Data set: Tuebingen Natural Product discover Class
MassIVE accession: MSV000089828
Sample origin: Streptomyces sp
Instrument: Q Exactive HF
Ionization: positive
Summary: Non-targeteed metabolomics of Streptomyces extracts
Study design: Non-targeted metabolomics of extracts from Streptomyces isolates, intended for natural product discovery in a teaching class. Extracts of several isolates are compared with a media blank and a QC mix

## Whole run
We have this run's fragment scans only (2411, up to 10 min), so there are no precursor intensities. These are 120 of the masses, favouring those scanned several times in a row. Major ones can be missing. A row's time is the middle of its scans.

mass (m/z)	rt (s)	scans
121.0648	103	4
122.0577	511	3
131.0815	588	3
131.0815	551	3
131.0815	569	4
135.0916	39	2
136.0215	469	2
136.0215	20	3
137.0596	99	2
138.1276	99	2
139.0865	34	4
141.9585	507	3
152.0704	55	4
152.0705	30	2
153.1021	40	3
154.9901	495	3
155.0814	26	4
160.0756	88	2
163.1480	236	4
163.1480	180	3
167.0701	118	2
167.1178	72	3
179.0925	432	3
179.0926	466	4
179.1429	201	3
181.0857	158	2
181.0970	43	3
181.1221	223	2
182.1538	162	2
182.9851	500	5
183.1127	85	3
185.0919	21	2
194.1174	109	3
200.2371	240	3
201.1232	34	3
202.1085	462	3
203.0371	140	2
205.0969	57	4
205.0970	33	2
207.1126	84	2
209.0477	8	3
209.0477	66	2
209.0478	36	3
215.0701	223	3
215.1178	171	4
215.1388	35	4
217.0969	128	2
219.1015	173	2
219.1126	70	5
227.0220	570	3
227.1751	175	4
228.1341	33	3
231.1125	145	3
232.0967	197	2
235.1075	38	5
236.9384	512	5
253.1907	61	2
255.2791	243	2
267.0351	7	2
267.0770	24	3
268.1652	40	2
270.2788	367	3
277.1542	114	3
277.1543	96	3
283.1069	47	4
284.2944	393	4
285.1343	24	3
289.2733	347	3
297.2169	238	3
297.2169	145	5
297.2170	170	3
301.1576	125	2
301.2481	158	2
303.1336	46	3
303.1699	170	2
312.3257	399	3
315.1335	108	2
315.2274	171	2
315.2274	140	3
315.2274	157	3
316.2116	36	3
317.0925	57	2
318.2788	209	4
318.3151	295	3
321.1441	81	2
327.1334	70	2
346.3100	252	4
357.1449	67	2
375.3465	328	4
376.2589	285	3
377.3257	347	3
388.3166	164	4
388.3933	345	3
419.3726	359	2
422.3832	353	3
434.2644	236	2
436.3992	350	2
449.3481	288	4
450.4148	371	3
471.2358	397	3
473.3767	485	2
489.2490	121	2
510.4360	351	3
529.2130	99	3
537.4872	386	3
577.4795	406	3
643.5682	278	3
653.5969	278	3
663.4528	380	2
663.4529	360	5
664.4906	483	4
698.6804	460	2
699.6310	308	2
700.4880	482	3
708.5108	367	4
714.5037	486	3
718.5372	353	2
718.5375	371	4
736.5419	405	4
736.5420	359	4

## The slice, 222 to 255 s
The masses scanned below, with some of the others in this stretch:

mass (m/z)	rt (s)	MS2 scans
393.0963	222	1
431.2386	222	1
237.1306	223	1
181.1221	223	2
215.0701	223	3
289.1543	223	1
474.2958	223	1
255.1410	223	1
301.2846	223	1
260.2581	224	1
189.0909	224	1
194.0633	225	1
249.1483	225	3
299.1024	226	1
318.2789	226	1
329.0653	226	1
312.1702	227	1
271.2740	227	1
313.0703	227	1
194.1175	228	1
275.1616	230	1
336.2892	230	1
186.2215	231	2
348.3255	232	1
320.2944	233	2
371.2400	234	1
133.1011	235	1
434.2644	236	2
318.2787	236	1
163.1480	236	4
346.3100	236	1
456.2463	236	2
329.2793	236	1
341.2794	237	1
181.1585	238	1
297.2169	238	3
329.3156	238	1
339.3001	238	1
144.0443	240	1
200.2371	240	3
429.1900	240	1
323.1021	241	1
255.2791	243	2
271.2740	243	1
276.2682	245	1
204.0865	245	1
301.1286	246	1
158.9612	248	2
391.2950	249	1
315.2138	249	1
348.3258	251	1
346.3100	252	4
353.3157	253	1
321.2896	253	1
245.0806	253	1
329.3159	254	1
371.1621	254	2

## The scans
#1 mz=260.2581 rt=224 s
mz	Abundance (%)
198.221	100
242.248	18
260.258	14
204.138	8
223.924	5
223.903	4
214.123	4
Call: Likely formula C15H33NO2 ([M+H]+, ion C15H34NO2+). Estimated probability 0.70.
Peaks: m/z 198.221 C13H28N+ (loss of C2H6O2); m/z 242.248 C15H32NO+ (loss of H2O); m/z 260.258 C15H34NO2+ (precursor)

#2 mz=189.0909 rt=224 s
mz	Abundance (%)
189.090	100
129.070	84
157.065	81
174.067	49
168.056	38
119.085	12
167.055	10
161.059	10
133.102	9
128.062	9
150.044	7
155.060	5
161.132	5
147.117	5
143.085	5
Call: Likely formula C12H12O2 ([M+H]+, ion C12H13O2+). Estimated probability 0.84.
Peaks: m/z 119.085 C9H11+ (loss of C3H2O2); m/z 128.062 C10H8+•; m/z 129.070 C10H9+ (loss of C2H4O2); m/z 133.102 C10H13+ (loss of C2O2); m/z 143.085 C11H11+ (loss of CH2O2); m/z 157.065 C11H9O+ (loss of CH4O); m/z 161.059 C10H9O2+ (loss of C2H4); m/z 174.067 C11H10O2+•; m/z 189.090 C12H13O2+ (precursor)

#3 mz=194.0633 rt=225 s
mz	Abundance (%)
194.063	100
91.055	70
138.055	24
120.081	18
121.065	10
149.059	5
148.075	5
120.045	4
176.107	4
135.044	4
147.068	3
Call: The ion is C10H12NOS+. Estimated probability 0.98.
Peaks: m/z 91.055 C7H7+; m/z 120.045 C7H6NO+ (loss of C3H6S); m/z 120.081 C8H10N+ (loss of C2H2OS); m/z 121.065 C8H9O+ (loss of C2H3NS); m/z 148.075 C9H10NO+ (loss of CH2S); m/z 194.063 C10H12NOS+ (precursor)

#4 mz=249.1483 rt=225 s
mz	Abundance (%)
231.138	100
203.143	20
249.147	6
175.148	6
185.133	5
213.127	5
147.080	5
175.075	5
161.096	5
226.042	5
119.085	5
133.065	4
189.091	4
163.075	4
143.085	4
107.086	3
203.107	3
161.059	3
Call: Likely Atractylenolide III, C=C1CCCC2(C)CC3(O)OC(=O)C(C)=C3CC12 (C15H20O3, [M+H]+). Estimated probability 0.79.
Chance of each structure for C15H20O3 [M+H]+: 0.79 Atractylenolide III, C=C1CCCC2(C)CC3(O)OC(=O)C(C)=C3CC12; 0.04 Terrecyclic Acid, C=C1C(=O)CC2C3CCC(C(=O)O)C12CC3(C)C; 0.17 something else
Peaks: m/z 119.085 C9H11+; m/z 133.065 C9H9O+; m/z 147.080 C10H11O+; m/z 161.096 C11H13O+ (loss of C4H8O2); m/z 175.075 C11H11O2+ (loss of C4H10O); m/z 175.148 C13H19+ (loss of C2H2O3); m/z 185.133 C14H17+ (loss of CH2O2 + H2O); m/z 203.143 C14H19O+ (loss of CH2O2); m/z 213.127 C15H17O+ (loss of 2 H2O); m/z 231.138 C15H19O2+ (loss of H2O); m/z 249.147 C15H21O3+ (precursor)

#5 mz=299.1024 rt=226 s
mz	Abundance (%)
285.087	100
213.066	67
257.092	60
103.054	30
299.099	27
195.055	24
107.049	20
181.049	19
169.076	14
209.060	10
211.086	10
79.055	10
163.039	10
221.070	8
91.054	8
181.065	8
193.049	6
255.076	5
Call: Likely formula C16H14N2O4 ([M+H]+, ion C16H15N2O4+). Estimated probability 1.00. Likely class: Harmala alkaloids.
Peaks: m/z 79.055 C6H7+; m/z 91.054 C7H7+; m/z 103.054 C8H7+; m/z 107.049 C7H7O+; m/z 163.039 C9H7O3+; m/z 169.076 C11H9N2+; m/z 181.049 C9H9O4+; m/z 181.065 C13H9O+; m/z 193.049 C10H9O4+; m/z 195.055 C12H7N2O+; m/z 209.060 C14H9O2+ (loss of C2H6N2O2); m/z 211.086 C13H11N2O+ (loss of C3H4O3); m/z 213.066 C12H9N2O2+ (loss of C4H6O2); m/z 221.070 C14H9N2O+ (loss of C2H6O3); m/z 255.076 C14H11N2O3+ (loss of C2H4O); m/z 257.092 C14H13N2O3+ (loss of C2H2O); m/z 285.087 C15H13N2O4+ (loss of CH2)

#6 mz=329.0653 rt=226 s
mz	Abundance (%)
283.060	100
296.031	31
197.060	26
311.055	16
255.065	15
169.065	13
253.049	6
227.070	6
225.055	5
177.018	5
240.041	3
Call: Likely formula C17H12O7 ([M+H]+, ion C17H13O7+). Estimated probability 0.96.
Peaks: m/z 169.065 C12H9O+; m/z 177.018 C9H5O4+; m/z 197.060 C13H9O2+; m/z 225.055 C14H9O3+; m/z 227.070 C14H11O3+; m/z 253.049 C15H9O4+ (loss of C2H4O3); m/z 255.065 C15H11O4+ (loss of C2H2O3); m/z 283.060 C16H11O5+ (loss of CH2O2); m/z 311.055 C17H11O6+ (loss of H2O)

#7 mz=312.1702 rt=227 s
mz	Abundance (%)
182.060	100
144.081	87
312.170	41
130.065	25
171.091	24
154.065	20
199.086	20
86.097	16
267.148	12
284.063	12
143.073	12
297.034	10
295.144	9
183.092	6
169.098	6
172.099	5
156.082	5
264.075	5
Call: The ion is C18H22N3O2+. Estimated probability 1.00.
Peaks: m/z 86.097 C5H12N+; m/z 130.065 C9H8N+; m/z 143.073 C10H9N+•; m/z 144.081 C10H10N+; m/z 154.065 C11H8N+; m/z 169.098 C8H13N2O2+; m/z 171.091 C11H11N2+; m/z 182.060 C12H8NO+; m/z 183.092 C12H11N2+; m/z 267.148 C17H19N2O+ (loss of CH3NO); m/z 295.144 C18H19N2O2+ (loss of NH3); m/z 312.170 C18H22N3O2+ (precursor)

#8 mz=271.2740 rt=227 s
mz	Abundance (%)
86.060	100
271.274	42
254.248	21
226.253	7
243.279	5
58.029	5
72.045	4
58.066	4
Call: The ion is C16H35N2O+. Estimated probability 0.99.
Peaks: m/z 58.029 C2H4NO+; m/z 72.045 C3H6NO+; m/z 86.060 C4H8NO+; m/z 226.253 C15H32N+ (loss of CH3NO); m/z 243.279 C15H35N2+ (loss of CO); m/z 254.248 C16H32NO+ (loss of NH3); m/z 271.274 C16H35N2O+ (precursor)

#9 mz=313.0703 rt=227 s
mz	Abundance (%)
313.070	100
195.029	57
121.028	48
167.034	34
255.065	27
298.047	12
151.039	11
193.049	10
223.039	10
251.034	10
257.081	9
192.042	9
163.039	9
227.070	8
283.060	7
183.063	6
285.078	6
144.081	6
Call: Likely formula C17H12O6 ([M+H]+, ion C17H13O6+). Estimated probability 0.84.
Peaks: m/z 121.028 C7H5O2+; m/z 151.039 C8H7O3+; m/z 163.039 C9H7O3+; m/z 167.034 C8H7O4+; m/z 192.042 C10H8O4+•; m/z 193.049 C10H9O4+; m/z 195.029 C9H7O5+; m/z 227.070 C14H11O3+ (loss of C3H2O3); m/z 255.065 C15H11O4+ (loss of C2H2O2); m/z 257.081 C15H13O4+ (loss of C2O2); m/z 283.060 C16H11O5+ (loss of CH2O); m/z 298.047 C16H10O6+•; m/z 313.070 C17H13O6+ (precursor)

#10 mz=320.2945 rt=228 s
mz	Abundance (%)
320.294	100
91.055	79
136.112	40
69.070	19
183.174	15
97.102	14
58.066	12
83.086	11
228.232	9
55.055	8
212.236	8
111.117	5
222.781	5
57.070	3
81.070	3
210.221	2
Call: The ion is C21H38NO+. Estimated probability 1.00. Likely class: Benzene and substituted derivatives.
Peaks: m/z 55.055 C4H7+; m/z 57.070 C4H9+; m/z 58.066 C3H8N+; m/z 69.070 C5H9+; m/z 83.086 C6H11+; m/z 91.055 C7H7+; m/z 97.102 C7H13+; m/z 111.117 C8H15+; m/z 136.112 C9H14N+; m/z 183.174 C12H23O+; m/z 228.232 C14H30NO+ (loss of C7H8); m/z 320.294 C21H38NO+ (precursor)

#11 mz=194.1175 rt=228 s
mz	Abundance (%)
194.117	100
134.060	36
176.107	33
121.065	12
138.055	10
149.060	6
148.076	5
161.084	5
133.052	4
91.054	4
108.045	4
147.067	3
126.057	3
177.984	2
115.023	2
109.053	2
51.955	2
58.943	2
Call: Likely formula C11H15NO2 ([M+H]+, ion C11H16NO2+). Estimated probability 0.91.
Peaks: m/z 91.054 C7H7+; m/z 108.045 C6H6NO+ (loss of C5H10O); m/z 121.065 C8H9O+ (loss of C3H7NO); m/z 133.052 C8H7NO+•; m/z 134.060 C8H8NO+ (loss of C3H8O); m/z 138.055 C7H8NO2+ (loss of C4H8); m/z 148.076 C9H10NO+ (loss of C2H6O); m/z 149.060 C9H9O2+ (loss of C2H7N); m/z 161.084 C10H11NO+•; m/z 176.107 C11H14NO+ (loss of H2O); m/z 194.117 C11H16NO2+ (precursor)

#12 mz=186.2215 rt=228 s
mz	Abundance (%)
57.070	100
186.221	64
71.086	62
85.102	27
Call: The ion is C12H28N+. Estimated probability 1.00. Likely class: Organonitrogen compounds.
Peaks: m/z 57.070 C4H9+; m/z 71.086 C5H11+; m/z 85.102 C6H13+; m/z 186.221 C12H28N+ (precursor)

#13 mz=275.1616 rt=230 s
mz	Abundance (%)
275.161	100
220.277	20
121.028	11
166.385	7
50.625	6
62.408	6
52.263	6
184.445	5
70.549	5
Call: Tentative composition C15H24NaO3+. Another ion of the same compound would help confirm this.

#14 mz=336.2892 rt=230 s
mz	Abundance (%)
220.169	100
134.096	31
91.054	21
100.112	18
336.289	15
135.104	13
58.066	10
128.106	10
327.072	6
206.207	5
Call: The ion is C21H38NO2+. Estimated probability 0.98. Likely class: Benzene and substituted derivatives.
Peaks: m/z 58.066 C3H8N+; m/z 91.054 C7H7+; m/z 100.112 C6H14N+; m/z 128.106 C7H14NO+; m/z 134.096 C9H12N+; m/z 135.104 C9H13N+•; m/z 220.169 C14H22NO+; m/z 336.289 C21H38NO2+ (precursor)

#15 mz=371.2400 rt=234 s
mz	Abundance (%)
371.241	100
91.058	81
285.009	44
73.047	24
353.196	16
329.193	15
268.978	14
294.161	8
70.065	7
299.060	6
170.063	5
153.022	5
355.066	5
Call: Likely calcium adduct ion: CaC18H39N2OS+. Estimated probability 0.87.

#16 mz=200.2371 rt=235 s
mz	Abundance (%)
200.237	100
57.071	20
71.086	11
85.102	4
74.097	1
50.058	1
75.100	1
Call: The ion is C13H30N+. Estimated probability 1.00. Likely class: Organonitrogen compounds.
Peaks: m/z 57.071 C4H9+; m/z 71.086 C5H11+; m/z 74.097 C4H12N+; m/z 85.102 C6H13+; m/z 200.237 C13H30N+ (precursor)

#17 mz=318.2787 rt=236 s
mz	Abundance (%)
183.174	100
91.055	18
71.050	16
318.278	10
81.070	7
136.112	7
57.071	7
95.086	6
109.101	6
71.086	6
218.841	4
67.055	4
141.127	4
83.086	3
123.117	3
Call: Likely formula C21H36NO ([M]+, ion C21H36NO+). Estimated probability 0.90. Likely class: Benzene and substituted derivatives.
Chance of each structure for C21H36NO [M]+: 0.22 CCCCCCCCC(=O)CCC[N+](C)(C)Cc1ccccc1 (in silico); 0.78 something else
Peaks: m/z 57.071 C4H9+; m/z 71.050 C4H7O+; m/z 71.086 C5H11+; m/z 81.070 C6H9+; m/z 91.055 C7H7+; m/z 95.086 C7H11+; m/z 109.101 C8H13+; m/z 136.112 C9H14N+; m/z 183.174 C12H23O+; m/z 318.278 C21H36NO+ (precursor)

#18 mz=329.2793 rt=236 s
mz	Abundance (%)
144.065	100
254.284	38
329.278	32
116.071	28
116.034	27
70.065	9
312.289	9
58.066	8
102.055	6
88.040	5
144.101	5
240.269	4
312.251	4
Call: [M+H]+ of C18H36N2O3; a weak lead is CCCCCCCCCCCCCNC(CCC(N)=O)C(=O)O or something close to it. Estimated probability 0.61. Likely class: Carboxylic acids and derivatives.
Chance of each structure for C18H36N2O3 [M+H]+: 0.29 CCCCCCCCCCCCCNC(CCC(N)=O)C(=O)O; 0.25 CCCCCCCCCCCCCCNC(CC(N)=O)C(=O)O; 0.46 something else
Peaks: m/z 58.066 C3H8N+; m/z 70.065 C4H8N+; m/z 88.040 C3H6NO2+; m/z 102.055 C4H8NO2+; m/z 116.034 C4H6NO3+; m/z 116.071 C5H10NO2+; m/z 144.065 C6H10NO3+; m/z 144.101 C7H14NO2+; m/z 240.269 C16H34N+ (loss of C2H3NO3); m/z 254.284 C17H36N+ (loss of CHNO3); m/z 329.278 C18H37N2O3+ (precursor)

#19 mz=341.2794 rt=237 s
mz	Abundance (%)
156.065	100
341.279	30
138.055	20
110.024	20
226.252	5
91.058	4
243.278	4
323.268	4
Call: Likely formula C19H36N2O3 ([M+H]+, ion C19H37N2O3+). Estimated probability 0.98. Likely class: Fatty Acyls.
Chance of each structure for C19H36N2O3 [M+H]+: 0.15 CCCCCCCCCCCCNCCCNC(=O)C=CC(=O)O (in silico); 0.85 something else
Peaks: m/z 110.024 C5H4NO2+; m/z 138.055 C7H8NO2+; m/z 156.065 C7H10NO3+; m/z 341.279 C19H37N2O3+ (precursor)

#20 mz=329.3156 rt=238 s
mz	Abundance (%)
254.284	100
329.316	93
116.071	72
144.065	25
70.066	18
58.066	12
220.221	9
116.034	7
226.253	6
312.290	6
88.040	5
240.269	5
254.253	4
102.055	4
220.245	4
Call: [M+H]+ of C19H40N2O2; a weak lead is 2-[3-(tetradecylamino)propylamino]acetic acid, CCCCCCCCCCCCCCNCCCNCC(=O)O or something close to it. Estimated probability 0.60.
Peaks: m/z 58.066 C3H8N+; m/z 70.066 C4H8N+; m/z 88.040 C3H6NO2+; m/z 102.055 C4H8NO2+; m/z 116.071 C5H10NO2+; m/z 226.253 C15H32N+; m/z 240.269 C16H34N+ (loss of C3H7NO2); m/z 254.284 C17H36N+ (loss of C2H5NO2); m/z 312.290 C19H38NO2+ (loss of NH3); m/z 329.316 C19H41N2O2+ (precursor)

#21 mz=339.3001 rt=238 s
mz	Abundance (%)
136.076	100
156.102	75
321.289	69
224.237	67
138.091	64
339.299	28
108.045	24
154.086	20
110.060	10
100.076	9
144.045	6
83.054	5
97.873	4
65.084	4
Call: Tentative composition C20H39N2O2+. Estimated probability 0.55.
Peaks: m/z 100.076 C5H10NO+; m/z 108.045 C6H6NO+; m/z 110.060 C6H8NO+; m/z 136.076 C8H10NO+; m/z 138.091 C8H12NO+; m/z 154.086 C8H12NO2+; m/z 156.102 C8H14NO2+; m/z 224.237 C15H30N+; m/z 339.299 C20H39N2O2+ (precursor)

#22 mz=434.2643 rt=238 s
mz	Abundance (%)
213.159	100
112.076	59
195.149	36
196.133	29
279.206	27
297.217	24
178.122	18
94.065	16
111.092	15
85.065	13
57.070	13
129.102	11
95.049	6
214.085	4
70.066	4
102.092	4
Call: Likely formula C23H35N3O5 ([M+H]+, ion C23H36N3O5+). Estimated probability 0.82.
Peaks: m/z 57.070 C4H9+; m/z 85.065 C5H9O+; m/z 94.065 C6H8N+; m/z 95.049 C6H7O+; m/z 111.092 C6H11N2+; m/z 112.076 C6H10NO+; m/z 129.102 C6H13N2O+; m/z 178.122 C11H16NO+; m/z 195.149 C11H19N2O+; m/z 196.133 C11H18NO2+; m/z 213.159 C11H21N2O2+; m/z 214.085 C13H12NO2+; m/z 279.206 C16H27N2O2+; m/z 297.217 C16H29N2O3+

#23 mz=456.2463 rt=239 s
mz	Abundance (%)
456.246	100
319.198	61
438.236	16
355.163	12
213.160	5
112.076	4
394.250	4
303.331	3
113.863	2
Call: Appears at about the same time as scan 22, and together they fit one molecule, C23H35N3O5, as [M+H]+ there and [M+Na]+ here. That would make the ion C23H35N3NaO5+.

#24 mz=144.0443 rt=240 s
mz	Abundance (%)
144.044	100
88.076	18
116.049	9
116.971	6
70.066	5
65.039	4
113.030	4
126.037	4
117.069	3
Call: The ion is C9H6NO+.

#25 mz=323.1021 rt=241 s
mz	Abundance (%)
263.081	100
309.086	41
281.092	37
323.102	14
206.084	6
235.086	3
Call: Tentatively COC(=O)c1cc2c([nH]c3ccccc32)c(-c2ccc(CO)o2)n1 (C18H14N2O4, [M+H]+). Estimated probability 0.64.
Chance of each structure for C18H14N2O4 [M+H]+: 0.64 COC(=O)c1cc2c([nH]c3ccccc32)c(-c2ccc(CO)o2)n1; 0.36 something else
Peaks: m/z 263.081 C16H11N2O2+ (loss of C2H4O2); m/z 281.092 C16H13N2O3+ (loss of C2H2O); m/z 309.086 C17H13N2O4+ (loss of CH2); m/z 323.102 C18H15N2O4+ (precursor)

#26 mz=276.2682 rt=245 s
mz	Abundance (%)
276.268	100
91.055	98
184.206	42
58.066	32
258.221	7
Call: [M]+ of C19H34N; probably Benzyl-dimethyl-decylammonium, CCCCCCCCCC[N+](C)(C)Cc1ccccc1 or a near isomer. Estimated probability 0.76. Likely class: Benzene and substituted derivatives.
Peaks: m/z 58.066 C3H8N+; m/z 91.055 C7H7+; m/z 184.206 C12H26N+ (loss of C7H8); m/z 276.268 C19H34N+ (precursor)

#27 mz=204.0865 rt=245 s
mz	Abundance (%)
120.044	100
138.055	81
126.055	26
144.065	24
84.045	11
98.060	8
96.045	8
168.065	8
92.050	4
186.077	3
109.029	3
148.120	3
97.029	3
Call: [M+H-H2O]+ of C8H15NO6; probably N-acetylglucosamine, CC(=O)NC1C(O)OC(CO)C(O)C1O or a near isomer. Estimated probability 0.71. Likely class: Organooxygen compounds.
Chance of each structure for C8H15NO6 [M+H-H2O]+: 0.44 N-acetylglucosamine, CC(=O)NC1C(O)OC(CO)C(O)C1O; 0.05 N-Acetyl-D-Mannosamine, CC(=O)NC(C=O)C(O)C(O)C(O)CO; 0.51 something else
Peaks: m/z 84.045 C4H6NO+; m/z 96.045 C5H6NO+; m/z 98.060 C5H8NO+; m/z 120.044 C7H6NO+; m/z 126.055 C6H8NO2+ (loss of C2H6O3); m/z 138.055 C7H8NO2+; m/z 144.065 C6H10NO3+ (loss of C2H4O2); m/z 168.065 C8H10NO3+ (loss of 2 H2O)

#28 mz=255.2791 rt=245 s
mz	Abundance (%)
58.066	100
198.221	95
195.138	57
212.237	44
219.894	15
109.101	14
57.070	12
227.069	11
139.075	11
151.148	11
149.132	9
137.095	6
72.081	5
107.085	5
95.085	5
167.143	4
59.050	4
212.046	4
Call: Tentative composition C16H35N2+. Estimated probability 0.77.
Chance of each structure for C16H34N2 [M+H]+: 0.18 1,3-dimethyl-2-undecylimidazolidine, CCCCCCCCCCCC1N(C)CCN1C; 0.82 something else
Peaks: m/z 57.070 C4H9+; m/z 58.066 C3H8N+; m/z 72.081 C4H10N+; m/z 95.085 C7H11+; m/z 107.085 C8H11+; m/z 109.101 C8H13+; m/z 198.221 C13H28N+ (loss of C3H7N); m/z 212.237 C14H30N+ (loss of C2H5N)

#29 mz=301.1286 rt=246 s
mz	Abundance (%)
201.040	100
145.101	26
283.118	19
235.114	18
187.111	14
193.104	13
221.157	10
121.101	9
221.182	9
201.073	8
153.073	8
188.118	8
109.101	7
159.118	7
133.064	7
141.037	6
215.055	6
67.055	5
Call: Precursor loses H2O to 283.118. Formula candidates: C14H21O7+, score 0.61. If right, neutral C14H20O7, [M+H]+. If C14H21O7+: fragment formulas: 283.118 C14H19O6+, 215.055 C9H11O6+, 201.040 C8H9O6+, 187.111 C13H15O+, 159.118 C12H15+, 145.101 C11H13+, 133.064 C9H9O+, 121.101 C9H13+, 109.101 C8H13+, 67.055 C5H7+. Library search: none.

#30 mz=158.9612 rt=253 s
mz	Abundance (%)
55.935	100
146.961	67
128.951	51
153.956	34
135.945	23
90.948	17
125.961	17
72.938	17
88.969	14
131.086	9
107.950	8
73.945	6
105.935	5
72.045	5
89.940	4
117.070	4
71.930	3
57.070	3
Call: Reads as inorganic or metal-containing ion. Estimated probability 0.80.

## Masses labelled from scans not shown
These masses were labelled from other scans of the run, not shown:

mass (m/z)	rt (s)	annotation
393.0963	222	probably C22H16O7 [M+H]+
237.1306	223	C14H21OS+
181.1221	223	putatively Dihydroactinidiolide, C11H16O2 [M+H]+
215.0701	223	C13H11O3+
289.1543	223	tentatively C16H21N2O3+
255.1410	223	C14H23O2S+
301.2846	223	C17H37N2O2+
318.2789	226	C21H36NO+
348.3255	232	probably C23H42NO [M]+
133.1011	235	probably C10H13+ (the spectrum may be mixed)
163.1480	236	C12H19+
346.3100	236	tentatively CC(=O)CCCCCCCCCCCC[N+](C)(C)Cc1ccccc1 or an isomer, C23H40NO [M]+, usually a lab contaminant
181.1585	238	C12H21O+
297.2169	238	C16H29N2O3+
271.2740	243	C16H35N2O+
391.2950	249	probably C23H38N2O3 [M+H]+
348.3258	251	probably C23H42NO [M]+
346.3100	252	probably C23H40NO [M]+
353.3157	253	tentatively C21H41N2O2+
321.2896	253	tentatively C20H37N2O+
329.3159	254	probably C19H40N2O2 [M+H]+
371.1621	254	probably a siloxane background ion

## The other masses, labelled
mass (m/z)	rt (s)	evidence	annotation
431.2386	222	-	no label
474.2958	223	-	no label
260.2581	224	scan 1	probably C15H33NO2 [M+H]+
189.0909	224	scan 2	probably C12H12O2 [M+H]+
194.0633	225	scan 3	C10H12NOS+
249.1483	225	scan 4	likely Atractylenolide III, C15H20O3 [M+H]+
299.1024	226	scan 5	probably C16H14N2O4 [M+H]+
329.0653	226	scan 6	probably C17H12O7 [M+H]+
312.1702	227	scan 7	C18H22N3O2+
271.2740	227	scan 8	C16H35N2O+
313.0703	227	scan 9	probably C17H12O6 [M+H]+
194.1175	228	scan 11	probably C11H15NO2 [M+H]+
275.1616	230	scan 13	tentatively C15H24NaO3+
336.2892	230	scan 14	C21H38NO2+
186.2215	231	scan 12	C12H28N+
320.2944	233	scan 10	C21H38NO+
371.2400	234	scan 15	probably a calcium adduct ion
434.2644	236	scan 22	probably C23H35N3O5 [M+H]+
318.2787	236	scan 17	probably C21H36NO [M]+
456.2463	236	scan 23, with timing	probably [M+Na]+ of the molecule that gives 434.2644 (C23H35N3O5)
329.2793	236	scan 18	tentatively CCCCCCCCCCCCCNC(CCC(N)=O)C(=O)O or an isomer, C18H36N2O3 [M+H]+
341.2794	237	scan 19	probably C19H36N2O3 [M+H]+
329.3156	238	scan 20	tentatively 2-[3-(tetradecylamino)propylamino]acetic acid or an isomer, C19H40N2O2 [M+H]+
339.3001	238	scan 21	tentatively C20H39N2O2+
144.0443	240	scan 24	probably C9H6NO+
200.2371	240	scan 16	C13H30N+
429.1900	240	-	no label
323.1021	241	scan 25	tentatively COC(=O)c1cc2c([nH]c3ccccc32)c(-c2ccc(CO)o2)n1, C18H14N2O4 [M+H]+
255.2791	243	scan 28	tentatively C16H35N2+
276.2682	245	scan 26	likely Benzyl-dimethyl-decylammonium or an isomer, C19H34N [M]+, usually a lab contaminant
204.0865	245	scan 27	likely N-acetylglucosamine or an isomer, C8H15NO6 [M+H-H2O]+
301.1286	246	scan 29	no label
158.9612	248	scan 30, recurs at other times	probably an inorganic or metal-containing ion (perhaps background, or a peak's tail)
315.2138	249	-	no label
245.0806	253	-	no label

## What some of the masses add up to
- At 236 s, 2 masses probably come from one molecule, C23H35N3O5: 434.2644 [M+H]+ and 456.2463 [M+Na]+.